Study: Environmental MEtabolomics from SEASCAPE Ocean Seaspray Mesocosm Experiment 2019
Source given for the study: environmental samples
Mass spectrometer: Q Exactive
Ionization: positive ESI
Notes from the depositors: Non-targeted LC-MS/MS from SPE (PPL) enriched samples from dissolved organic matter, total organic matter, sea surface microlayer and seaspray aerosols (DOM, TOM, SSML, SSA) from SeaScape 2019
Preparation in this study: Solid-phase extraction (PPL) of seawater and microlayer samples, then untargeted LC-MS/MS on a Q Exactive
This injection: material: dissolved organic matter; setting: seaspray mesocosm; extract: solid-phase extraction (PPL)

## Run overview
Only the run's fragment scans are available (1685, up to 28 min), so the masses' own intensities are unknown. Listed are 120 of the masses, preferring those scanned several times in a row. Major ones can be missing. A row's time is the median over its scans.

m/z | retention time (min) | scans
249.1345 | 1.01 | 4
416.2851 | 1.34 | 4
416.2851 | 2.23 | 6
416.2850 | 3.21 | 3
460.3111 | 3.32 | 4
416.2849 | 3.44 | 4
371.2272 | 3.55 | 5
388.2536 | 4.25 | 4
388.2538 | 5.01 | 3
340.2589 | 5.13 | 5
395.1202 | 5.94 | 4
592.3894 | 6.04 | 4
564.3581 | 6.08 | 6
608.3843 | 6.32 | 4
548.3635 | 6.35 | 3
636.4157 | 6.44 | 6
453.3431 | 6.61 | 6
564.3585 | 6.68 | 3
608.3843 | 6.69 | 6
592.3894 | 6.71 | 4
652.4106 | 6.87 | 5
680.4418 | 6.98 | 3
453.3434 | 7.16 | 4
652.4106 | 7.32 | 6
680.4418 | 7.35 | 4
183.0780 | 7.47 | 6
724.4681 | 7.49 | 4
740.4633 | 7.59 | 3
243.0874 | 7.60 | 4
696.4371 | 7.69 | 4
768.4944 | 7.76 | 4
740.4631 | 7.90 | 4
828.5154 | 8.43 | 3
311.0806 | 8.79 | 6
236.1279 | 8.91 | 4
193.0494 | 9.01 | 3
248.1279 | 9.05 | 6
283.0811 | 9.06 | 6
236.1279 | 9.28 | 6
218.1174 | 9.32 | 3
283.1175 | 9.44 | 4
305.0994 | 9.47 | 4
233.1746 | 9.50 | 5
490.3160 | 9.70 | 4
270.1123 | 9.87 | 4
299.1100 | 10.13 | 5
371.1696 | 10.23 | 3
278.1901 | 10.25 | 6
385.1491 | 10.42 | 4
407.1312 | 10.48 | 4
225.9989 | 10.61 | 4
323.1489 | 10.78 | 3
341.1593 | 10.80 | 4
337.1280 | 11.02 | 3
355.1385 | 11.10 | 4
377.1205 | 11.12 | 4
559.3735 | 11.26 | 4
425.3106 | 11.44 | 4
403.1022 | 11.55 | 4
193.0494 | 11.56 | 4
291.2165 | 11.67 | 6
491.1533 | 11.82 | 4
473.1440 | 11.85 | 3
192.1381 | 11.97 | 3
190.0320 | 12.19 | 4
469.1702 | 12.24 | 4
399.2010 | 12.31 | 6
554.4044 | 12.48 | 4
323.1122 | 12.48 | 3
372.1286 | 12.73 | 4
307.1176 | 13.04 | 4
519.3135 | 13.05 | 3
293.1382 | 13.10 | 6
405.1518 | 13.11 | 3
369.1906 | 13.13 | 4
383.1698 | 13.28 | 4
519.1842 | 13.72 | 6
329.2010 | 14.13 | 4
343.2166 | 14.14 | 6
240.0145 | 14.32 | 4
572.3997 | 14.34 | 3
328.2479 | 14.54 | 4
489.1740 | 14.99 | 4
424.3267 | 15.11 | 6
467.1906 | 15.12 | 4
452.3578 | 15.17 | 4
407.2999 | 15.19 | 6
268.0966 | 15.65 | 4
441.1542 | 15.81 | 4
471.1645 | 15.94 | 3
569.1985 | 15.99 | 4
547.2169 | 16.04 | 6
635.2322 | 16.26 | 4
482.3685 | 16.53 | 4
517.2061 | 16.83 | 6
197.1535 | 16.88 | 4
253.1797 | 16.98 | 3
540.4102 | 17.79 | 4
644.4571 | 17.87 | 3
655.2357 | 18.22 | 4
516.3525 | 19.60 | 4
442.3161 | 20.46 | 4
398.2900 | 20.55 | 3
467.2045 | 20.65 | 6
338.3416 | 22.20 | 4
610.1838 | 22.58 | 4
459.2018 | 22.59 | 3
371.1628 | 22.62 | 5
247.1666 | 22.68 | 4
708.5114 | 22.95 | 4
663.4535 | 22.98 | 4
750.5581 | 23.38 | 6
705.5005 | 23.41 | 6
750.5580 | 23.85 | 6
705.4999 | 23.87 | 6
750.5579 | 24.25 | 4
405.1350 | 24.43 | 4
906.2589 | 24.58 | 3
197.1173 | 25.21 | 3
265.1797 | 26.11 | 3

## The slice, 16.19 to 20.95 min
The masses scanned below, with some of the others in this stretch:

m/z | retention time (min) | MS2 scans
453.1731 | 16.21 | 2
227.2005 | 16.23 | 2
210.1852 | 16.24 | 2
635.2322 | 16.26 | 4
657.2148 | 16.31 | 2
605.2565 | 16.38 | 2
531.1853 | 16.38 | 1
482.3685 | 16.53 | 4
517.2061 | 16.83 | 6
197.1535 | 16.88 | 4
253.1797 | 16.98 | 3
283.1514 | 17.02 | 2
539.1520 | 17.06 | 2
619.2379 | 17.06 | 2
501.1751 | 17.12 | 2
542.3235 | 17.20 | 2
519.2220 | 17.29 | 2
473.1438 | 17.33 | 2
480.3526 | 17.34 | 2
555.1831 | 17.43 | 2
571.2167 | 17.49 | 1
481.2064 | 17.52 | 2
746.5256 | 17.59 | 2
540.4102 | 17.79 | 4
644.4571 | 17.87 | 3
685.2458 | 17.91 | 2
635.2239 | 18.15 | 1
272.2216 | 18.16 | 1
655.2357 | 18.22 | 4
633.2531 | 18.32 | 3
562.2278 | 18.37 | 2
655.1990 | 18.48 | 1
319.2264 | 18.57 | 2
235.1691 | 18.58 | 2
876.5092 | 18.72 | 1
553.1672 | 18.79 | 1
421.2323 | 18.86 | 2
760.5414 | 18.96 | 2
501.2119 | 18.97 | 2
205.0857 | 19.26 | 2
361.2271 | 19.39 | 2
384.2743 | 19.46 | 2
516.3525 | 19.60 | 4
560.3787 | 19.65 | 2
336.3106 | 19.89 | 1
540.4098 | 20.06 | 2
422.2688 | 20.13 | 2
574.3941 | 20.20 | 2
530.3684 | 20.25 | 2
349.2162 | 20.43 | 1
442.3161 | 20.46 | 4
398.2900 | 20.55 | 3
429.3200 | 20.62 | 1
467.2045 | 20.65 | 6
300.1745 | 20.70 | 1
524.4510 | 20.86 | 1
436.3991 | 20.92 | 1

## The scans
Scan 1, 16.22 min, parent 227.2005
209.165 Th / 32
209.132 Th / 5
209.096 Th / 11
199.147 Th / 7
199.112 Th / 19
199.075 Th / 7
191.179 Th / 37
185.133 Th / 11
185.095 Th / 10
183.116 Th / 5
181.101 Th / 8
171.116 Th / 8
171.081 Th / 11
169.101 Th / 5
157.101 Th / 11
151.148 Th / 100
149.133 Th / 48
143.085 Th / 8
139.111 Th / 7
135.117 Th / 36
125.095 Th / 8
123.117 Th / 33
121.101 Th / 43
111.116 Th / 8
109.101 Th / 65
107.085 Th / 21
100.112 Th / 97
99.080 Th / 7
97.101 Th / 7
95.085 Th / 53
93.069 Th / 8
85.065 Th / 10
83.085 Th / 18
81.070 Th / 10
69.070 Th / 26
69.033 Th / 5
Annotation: Likely formula C14H26O2 ([M+H]+, ion C14H27O2+). Estimated probability 0.93.
Assigned peaks: 69.033 C4H5O+; 69.070 C5H9+; 81.070 C6H9+; 83.085 C6H11+; 85.065 C5H9O+; 93.069 C7H9+; 95.085 C7H11+; 97.101 C7H13+; 99.080 C6H11O+; 107.085 C8H11+; 109.101 C8H13+; 111.116 C8H15+; 121.101 C9H13+; 123.117 C9H15+; 125.095 C8H13O+; 139.111 C9H15O+; 149.133 C11H17+; 151.148 C11H19+; 191.179 C14H23+

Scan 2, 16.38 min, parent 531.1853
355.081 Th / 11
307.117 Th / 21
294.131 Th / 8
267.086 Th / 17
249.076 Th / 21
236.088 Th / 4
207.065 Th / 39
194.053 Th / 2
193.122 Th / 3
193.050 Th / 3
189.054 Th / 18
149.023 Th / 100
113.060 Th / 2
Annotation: Best ion formula, uncertain: C27H31O11+. Estimated probability 0.53.
Assigned peaks: 149.023 C8H5O3+; 189.054 C11H9O3+; 207.065 C11H11O4+; 249.076 C13H13O5+; 267.086 C13H15O6+; 307.117 C16H19O6+; 355.081 C19H15O7+

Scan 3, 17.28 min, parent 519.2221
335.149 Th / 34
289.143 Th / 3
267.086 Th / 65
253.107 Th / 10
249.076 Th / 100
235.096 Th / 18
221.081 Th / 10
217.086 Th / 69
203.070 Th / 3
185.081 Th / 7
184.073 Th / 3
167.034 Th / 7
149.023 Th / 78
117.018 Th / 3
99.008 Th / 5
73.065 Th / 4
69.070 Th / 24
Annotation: Formula only (level 4): ion C27H35O10+; adduct uncertain.
Assigned peaks: 69.070 C5H9+; 73.065 C4H9O+; 99.008 C4H3O3+; 149.023 C8H5O3+; 167.034 C8H7O4+; 185.081 C9H13O4+; 217.086 C13H13O3+; 221.081 C12H13O4+; 235.096 C13H15O4+; 249.076 C13H13O5+; 253.107 C13H17O5+; 267.086 C13H15O6+; 335.149 C18H23O6+

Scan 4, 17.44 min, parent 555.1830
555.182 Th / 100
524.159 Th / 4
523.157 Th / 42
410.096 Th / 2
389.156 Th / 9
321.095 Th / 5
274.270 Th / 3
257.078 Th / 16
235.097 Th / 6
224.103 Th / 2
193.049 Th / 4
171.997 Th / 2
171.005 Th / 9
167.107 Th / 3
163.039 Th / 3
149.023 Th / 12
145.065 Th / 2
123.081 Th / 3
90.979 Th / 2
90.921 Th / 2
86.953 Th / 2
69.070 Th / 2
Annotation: Likely formula C27H32O11 ([M+Na]+, ion C27H32NaO11+). Estimated probability 0.90.
Assigned peaks: 69.070 C5H9+; 90.979 C3NaO2+; 123.081 C8H11O+; 145.065 C10H9O+; 149.023 C8H5O3+; 163.039 C9H7O3+; 167.107 C10H15O2+; 193.049 C10H9O4+; 235.097 C13H15O4+; 257.078 C13H14NaO4+; 321.095 C14H18NaO7+; 389.156 C19H26NaO7+; 523.157 C26H28NaO10+; 555.182 C27H32NaO11+ (precursor)

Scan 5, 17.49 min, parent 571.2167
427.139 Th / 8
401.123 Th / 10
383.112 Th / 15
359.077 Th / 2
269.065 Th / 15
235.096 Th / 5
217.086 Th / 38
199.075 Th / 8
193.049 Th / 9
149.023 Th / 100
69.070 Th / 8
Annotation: Best ion formula, uncertain: C30H35O11+. Estimated probability 0.51.
Assigned peaks: 69.070 C5H9+; 149.023 C8H5O3+; 193.049 C10H9O4+; 199.075 C13H11O2+; 217.086 C13H13O3+; 235.096 C13H15O4+; 269.065 C12H13O7+; 383.112 C21H19O7+; 401.123 C21H21O8+; 427.139 C23H23O8+

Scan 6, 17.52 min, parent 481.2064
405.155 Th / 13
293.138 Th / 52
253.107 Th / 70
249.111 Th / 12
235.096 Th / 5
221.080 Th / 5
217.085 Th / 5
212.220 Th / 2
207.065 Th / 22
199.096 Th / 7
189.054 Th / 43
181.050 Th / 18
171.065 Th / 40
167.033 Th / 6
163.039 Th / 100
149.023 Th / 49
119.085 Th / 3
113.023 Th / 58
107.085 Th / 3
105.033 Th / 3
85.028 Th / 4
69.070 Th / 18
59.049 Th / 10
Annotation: Likely formula C24H32O10 ([M+H]+, ion C24H33O10+). Estimated probability 0.73.
Assigned peaks: 59.049 C3H7O+; 69.070 C5H9+; 113.023 C5H5O3+; 149.023 C8H5O3+; 163.039 C9H7O3+; 167.033 C8H7O4+; 171.065 C8H11O4+; 181.050 C9H9O4+; 189.054 C11H9O3+; 199.096 C10H15O4+; 207.065 C11H11O4+; 217.085 C13H13O3+; 221.080 C12H13O4+; 235.096 C13H15O4+; 249.111 C14H17O4+; 253.107 C13H17O5+; 293.138 C16H21O5+; 405.155 C21H25O8+

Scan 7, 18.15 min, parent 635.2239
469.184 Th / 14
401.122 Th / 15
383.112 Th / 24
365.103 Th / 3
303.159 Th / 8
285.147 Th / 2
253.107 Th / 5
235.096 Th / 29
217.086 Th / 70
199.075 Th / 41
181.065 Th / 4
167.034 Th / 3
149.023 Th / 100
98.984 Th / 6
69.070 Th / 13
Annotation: Fragments with one fitting formula: 69.070 C5H9+. Candidate ion formulas, none certain: C36H36NaO9+, score 0.31; C33H35N2O11+, score 0.09.

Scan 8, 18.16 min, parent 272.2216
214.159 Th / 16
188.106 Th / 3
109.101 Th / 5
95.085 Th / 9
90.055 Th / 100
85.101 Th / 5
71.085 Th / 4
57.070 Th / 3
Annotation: Likely formula C15H29NO3 ([M+H]+, ion C15H30NO3+). Estimated probability 0.95.
Assigned peaks: 71.085 C5H11+; 85.101 C6H13+; 90.055 C3H8NO2+; 95.085 C7H11+; 109.101 C8H13+

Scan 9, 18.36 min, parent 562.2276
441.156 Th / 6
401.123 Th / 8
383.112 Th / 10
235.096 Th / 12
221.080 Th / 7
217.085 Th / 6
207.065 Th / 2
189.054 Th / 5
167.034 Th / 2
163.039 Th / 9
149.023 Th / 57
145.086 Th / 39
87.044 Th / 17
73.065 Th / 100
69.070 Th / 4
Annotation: Likely formula C28H32O11 ([M+NH4]+, ion C28H36NO11+). Estimated probability 0.99.
Assigned peaks: 73.065 C4H9O+; 87.044 C4H7O2+; 145.086 C7H13O3+; 149.023 C8H5O3+; 163.039 C9H7O3+; 189.054 C11H9O3+; 217.085 C13H13O3+; 221.080 C12H13O4+; 235.096 C13H15O4+; 383.112 C21H19O7+; 401.123 C21H21O8+

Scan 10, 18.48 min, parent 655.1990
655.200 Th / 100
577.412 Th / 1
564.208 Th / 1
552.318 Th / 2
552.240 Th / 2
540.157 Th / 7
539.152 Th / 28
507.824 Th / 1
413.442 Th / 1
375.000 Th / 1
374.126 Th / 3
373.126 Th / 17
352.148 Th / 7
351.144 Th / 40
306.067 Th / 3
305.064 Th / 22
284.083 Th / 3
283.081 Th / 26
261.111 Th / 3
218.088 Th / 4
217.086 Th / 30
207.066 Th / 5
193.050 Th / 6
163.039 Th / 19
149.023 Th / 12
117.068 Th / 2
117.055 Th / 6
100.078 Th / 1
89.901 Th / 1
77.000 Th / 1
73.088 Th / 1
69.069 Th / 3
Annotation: Likely formula C31H36O14 ([M+Na]+, ion C31H36NaO14+). Estimated probability 0.95.
Assigned peaks: 69.069 C5H9+; 117.055 C5H9O3+; 149.023 C8H5O3+; 163.039 C9H7O3+; 193.050 C10H9O4+; 217.086 C13H13O3+; 283.081 C13H15O7+; 351.144 C18H23O7+; 373.126 C18H22NaO7+; 539.152 C26H28NaO11+; 655.200 C31H36NaO14+ (precursor)

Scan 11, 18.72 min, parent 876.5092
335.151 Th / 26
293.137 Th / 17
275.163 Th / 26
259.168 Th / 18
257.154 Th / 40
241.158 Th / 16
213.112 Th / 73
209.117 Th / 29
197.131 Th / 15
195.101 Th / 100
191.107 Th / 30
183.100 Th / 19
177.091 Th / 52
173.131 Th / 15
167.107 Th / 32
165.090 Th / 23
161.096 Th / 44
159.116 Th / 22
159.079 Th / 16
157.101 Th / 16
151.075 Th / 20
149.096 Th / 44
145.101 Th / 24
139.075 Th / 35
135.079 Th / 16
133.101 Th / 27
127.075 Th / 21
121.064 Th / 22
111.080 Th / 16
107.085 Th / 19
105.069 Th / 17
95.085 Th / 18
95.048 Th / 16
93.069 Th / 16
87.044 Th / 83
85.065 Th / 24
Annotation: The ion is C47H74NO14+. Estimated probability 1.00.
Assigned peaks: 85.065 C5H9O+; 87.044 C4H7O2+; 93.069 C7H9+; 95.048 C6H7O+; 95.085 C7H11+; 105.069 C8H9+; 107.085 C8H11+; 111.080 C7H11O+; 121.064 C8H9O+; 127.075 C7H11O2+; 133.101 C10H13+; 135.079 C9H11O+; 139.075 C8H11O2+; 145.101 C11H13+; 149.096 C10H13O+; 151.075 C9H11O2+; 157.101 C12H13+; 159.079 C11H11O+; 159.116 C12H15+; 161.096 C11H13O+; 165.090 C10H13O2+; 167.107 C10H15O2+; 177.091 C11H13O2+; 183.100 C10H15O3+; 191.107 C12H15O2+; 195.101 C11H15O3+; 197.131 C15H17+; 209.117 C12H17O3+; 213.112 C11H17O4+; 241.158 C17H21O+; 257.154 C17H21O2+; 275.163 C17H23O3+; 293.137 C16H21O5+; 335.151 C21H21NO3+•

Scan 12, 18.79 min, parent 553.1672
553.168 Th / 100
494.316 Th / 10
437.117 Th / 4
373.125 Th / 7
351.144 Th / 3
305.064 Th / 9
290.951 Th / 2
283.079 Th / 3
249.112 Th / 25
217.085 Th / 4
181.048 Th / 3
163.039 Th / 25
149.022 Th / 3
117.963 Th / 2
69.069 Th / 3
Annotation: Likely formula C27H30O11 ([M+Na]+, ion C27H30NaO11+). This ion alone may not settle the call. Estimated probability 0.84.
Assigned peaks: 69.069 C5H9+; 149.022 C8H5O3+; 163.039 C9H7O3+; 217.085 C13H13O3+; 249.112 C14H17O4+; 305.064 C15H13O7+; 351.144 C18H23O7+; 373.125 C18H22NaO7+; 553.168 C27H30NaO11+ (precursor)

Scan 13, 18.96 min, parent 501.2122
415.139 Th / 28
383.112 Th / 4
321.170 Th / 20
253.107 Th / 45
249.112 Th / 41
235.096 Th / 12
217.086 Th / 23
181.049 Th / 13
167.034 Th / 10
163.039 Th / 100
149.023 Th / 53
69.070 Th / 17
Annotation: Likely formula C27H32O9 ([M+H]+, ion C27H33O9+). Estimated probability 0.82.
Assigned peaks: 69.070 C5H9+; 149.023 C8H5O3+; 163.039 C9H7O3+; 167.034 C8H7O4+; 181.049 C9H9O4+; 217.086 C13H13O3+; 235.096 C13H15O4+; 249.112 C14H17O4+; 253.107 C13H17O5+; 321.170 C18H25O5+; 415.139 C22H23O8+

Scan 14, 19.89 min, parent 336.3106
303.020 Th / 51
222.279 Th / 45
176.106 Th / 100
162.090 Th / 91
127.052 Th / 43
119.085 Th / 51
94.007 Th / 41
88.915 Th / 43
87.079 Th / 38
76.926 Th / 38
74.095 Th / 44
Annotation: The ion is C18H42NO4+. This ion alone may not settle the call.

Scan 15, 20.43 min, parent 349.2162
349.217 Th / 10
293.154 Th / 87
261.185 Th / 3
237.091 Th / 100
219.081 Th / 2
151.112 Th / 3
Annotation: Best ion formula, uncertain: C24H29O2+. Estimated probability 0.80.
Assigned peaks: 237.091 C16H13O2+; 293.154 C20H21O2+; 349.217 C24H29O2+ (precursor)

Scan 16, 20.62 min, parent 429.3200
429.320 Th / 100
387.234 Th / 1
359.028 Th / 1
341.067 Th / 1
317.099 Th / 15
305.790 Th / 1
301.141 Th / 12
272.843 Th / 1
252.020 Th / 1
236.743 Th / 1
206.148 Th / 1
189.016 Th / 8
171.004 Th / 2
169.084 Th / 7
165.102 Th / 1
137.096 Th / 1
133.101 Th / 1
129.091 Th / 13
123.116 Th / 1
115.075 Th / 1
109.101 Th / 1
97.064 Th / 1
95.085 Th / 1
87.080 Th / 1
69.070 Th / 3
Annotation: Fragments with one fitting formula: 133.101 C10H13+, 129.091 C7H13O2+, 97.064 C6H9O+, 95.085 C7H11+, 87.080 C5H11O+, 69.070 C5H9+.

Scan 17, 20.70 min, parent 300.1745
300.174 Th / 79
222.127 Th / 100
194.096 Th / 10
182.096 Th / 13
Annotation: The ion is C22H22N+. Estimated probability 0.99.
Assigned peaks: 182.096 C13H12N+; 194.096 C14H12N+; 222.127 C16H16N+; 300.174 C22H22N+ (precursor)

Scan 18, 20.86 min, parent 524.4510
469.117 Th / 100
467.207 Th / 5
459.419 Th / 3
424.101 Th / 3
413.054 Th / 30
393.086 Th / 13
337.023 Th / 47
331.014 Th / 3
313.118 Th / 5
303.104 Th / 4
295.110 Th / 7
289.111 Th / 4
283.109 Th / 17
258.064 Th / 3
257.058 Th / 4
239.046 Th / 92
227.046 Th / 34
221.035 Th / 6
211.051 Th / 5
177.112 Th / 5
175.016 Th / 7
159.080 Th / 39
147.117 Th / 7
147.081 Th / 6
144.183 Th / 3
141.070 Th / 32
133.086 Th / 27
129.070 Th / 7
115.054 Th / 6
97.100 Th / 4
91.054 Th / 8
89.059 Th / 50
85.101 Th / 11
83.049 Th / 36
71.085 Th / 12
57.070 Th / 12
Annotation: Fragments with one fitting formula: 147.117 C11H15+, 141.070 C11H9+, 133.086 C6H13O3+, 129.070 C10H9+, 115.054 C9H7+, 91.054 C7H7+, 89.059 C4H9O2+, 85.101 C6H13+, 83.049 C5H7O+, 71.085 C5H11+, 57.070 C4H9+.

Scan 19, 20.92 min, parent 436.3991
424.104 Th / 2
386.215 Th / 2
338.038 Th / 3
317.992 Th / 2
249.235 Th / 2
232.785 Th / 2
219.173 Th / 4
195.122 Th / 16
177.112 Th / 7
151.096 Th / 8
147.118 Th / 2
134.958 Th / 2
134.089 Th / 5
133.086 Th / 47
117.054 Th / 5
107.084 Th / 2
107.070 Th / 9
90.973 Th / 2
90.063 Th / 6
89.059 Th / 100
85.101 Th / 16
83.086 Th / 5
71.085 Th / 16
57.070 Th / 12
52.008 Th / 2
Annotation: Likely formula C24H50O5 ([M+NH4]+, ion C24H54NO5+). Estimated probability 0.95. Class: Organooxygen compounds.
Assigned peaks: 57.070 C4H9+; 71.085 C5H11+; 83.086 C6H11+; 85.101 C6H13+; 107.070 C4H11O3+; 117.054 C5H9O3+; 151.096 C6H15O4+; 195.122 C8H19O5+
Chance of each structure for C24H50O5 [M+NH4]+: 2-[2-[2-(2-hexadecoxyethoxy)ethoxy]ethoxy]ethanol, CCCCCCCCCCCCCCCCOCCOCCOCCOCCO, p=0.54; not listed, p=0.46

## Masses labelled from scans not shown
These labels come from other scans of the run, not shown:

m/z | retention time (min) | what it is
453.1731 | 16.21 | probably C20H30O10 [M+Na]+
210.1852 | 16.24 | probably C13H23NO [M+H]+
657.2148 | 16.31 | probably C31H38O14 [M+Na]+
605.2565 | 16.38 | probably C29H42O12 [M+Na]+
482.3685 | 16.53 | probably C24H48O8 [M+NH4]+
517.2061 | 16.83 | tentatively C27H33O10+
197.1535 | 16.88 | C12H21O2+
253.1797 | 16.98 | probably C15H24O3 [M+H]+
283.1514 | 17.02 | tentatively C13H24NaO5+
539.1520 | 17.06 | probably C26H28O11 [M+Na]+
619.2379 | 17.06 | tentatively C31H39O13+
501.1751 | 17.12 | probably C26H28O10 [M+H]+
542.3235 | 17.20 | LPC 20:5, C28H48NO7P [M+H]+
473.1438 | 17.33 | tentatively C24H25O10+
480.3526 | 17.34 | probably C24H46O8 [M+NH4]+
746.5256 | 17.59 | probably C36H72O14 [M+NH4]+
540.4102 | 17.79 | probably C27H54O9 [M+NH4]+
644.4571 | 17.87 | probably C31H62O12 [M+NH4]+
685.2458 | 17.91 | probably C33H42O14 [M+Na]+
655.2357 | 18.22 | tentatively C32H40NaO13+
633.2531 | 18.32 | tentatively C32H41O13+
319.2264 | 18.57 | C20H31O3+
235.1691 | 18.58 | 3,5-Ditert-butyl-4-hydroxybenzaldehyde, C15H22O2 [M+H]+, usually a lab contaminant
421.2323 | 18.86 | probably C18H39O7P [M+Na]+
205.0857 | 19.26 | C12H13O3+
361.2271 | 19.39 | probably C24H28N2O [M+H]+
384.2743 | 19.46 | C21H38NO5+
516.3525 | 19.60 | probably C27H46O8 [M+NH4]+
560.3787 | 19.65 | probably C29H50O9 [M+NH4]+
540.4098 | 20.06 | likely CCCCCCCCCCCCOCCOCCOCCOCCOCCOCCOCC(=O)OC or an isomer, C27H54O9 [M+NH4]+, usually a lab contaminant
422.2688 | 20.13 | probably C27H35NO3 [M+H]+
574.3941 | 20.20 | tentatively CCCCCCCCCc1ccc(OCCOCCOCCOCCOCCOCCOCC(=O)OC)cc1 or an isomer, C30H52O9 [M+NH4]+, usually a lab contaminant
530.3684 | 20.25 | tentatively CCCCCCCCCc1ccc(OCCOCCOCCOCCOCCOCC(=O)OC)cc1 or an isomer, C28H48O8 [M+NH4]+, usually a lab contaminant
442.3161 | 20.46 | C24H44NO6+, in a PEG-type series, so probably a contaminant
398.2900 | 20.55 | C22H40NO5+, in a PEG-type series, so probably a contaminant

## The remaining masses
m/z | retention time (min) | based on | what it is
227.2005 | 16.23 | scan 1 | probably C14H26O2 [M+H]+
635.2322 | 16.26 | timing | probably [M+H]+ of the molecule that gives 657.2148 (C31H38O14)
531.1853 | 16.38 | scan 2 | tentatively C27H31O11+
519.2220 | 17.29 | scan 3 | C27H35O10+
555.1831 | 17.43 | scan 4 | probably C27H32O11 [M+Na]+
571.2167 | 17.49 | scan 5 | tentatively C30H35O11+
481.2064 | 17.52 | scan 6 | probably C24H32O10 [M+H]+
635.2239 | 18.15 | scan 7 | no label
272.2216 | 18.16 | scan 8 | probably C15H29NO3 [M+H]+
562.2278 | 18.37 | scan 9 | probably C28H32O11 [M+NH4]+
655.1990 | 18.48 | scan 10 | probably C31H36O14 [M+Na]+
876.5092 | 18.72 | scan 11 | C47H74NO14+
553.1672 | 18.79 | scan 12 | probably C27H30O11 [M+Na]+
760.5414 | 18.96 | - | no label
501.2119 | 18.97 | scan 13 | probably C27H32O9 [M+H]+
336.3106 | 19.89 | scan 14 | probably C18H42NO4+
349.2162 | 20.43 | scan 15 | tentatively C24H29O2+
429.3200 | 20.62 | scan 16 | no label
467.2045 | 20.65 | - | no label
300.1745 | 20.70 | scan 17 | C22H22N+
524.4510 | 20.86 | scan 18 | no label
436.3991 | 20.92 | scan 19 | probably C24H50O5 [M+NH4]+

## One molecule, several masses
- At 16.31 min, 2 masses probably come from one molecule, C31H38O14: 657.2148 [M+Na]+ and 635.2322 [M+H]+.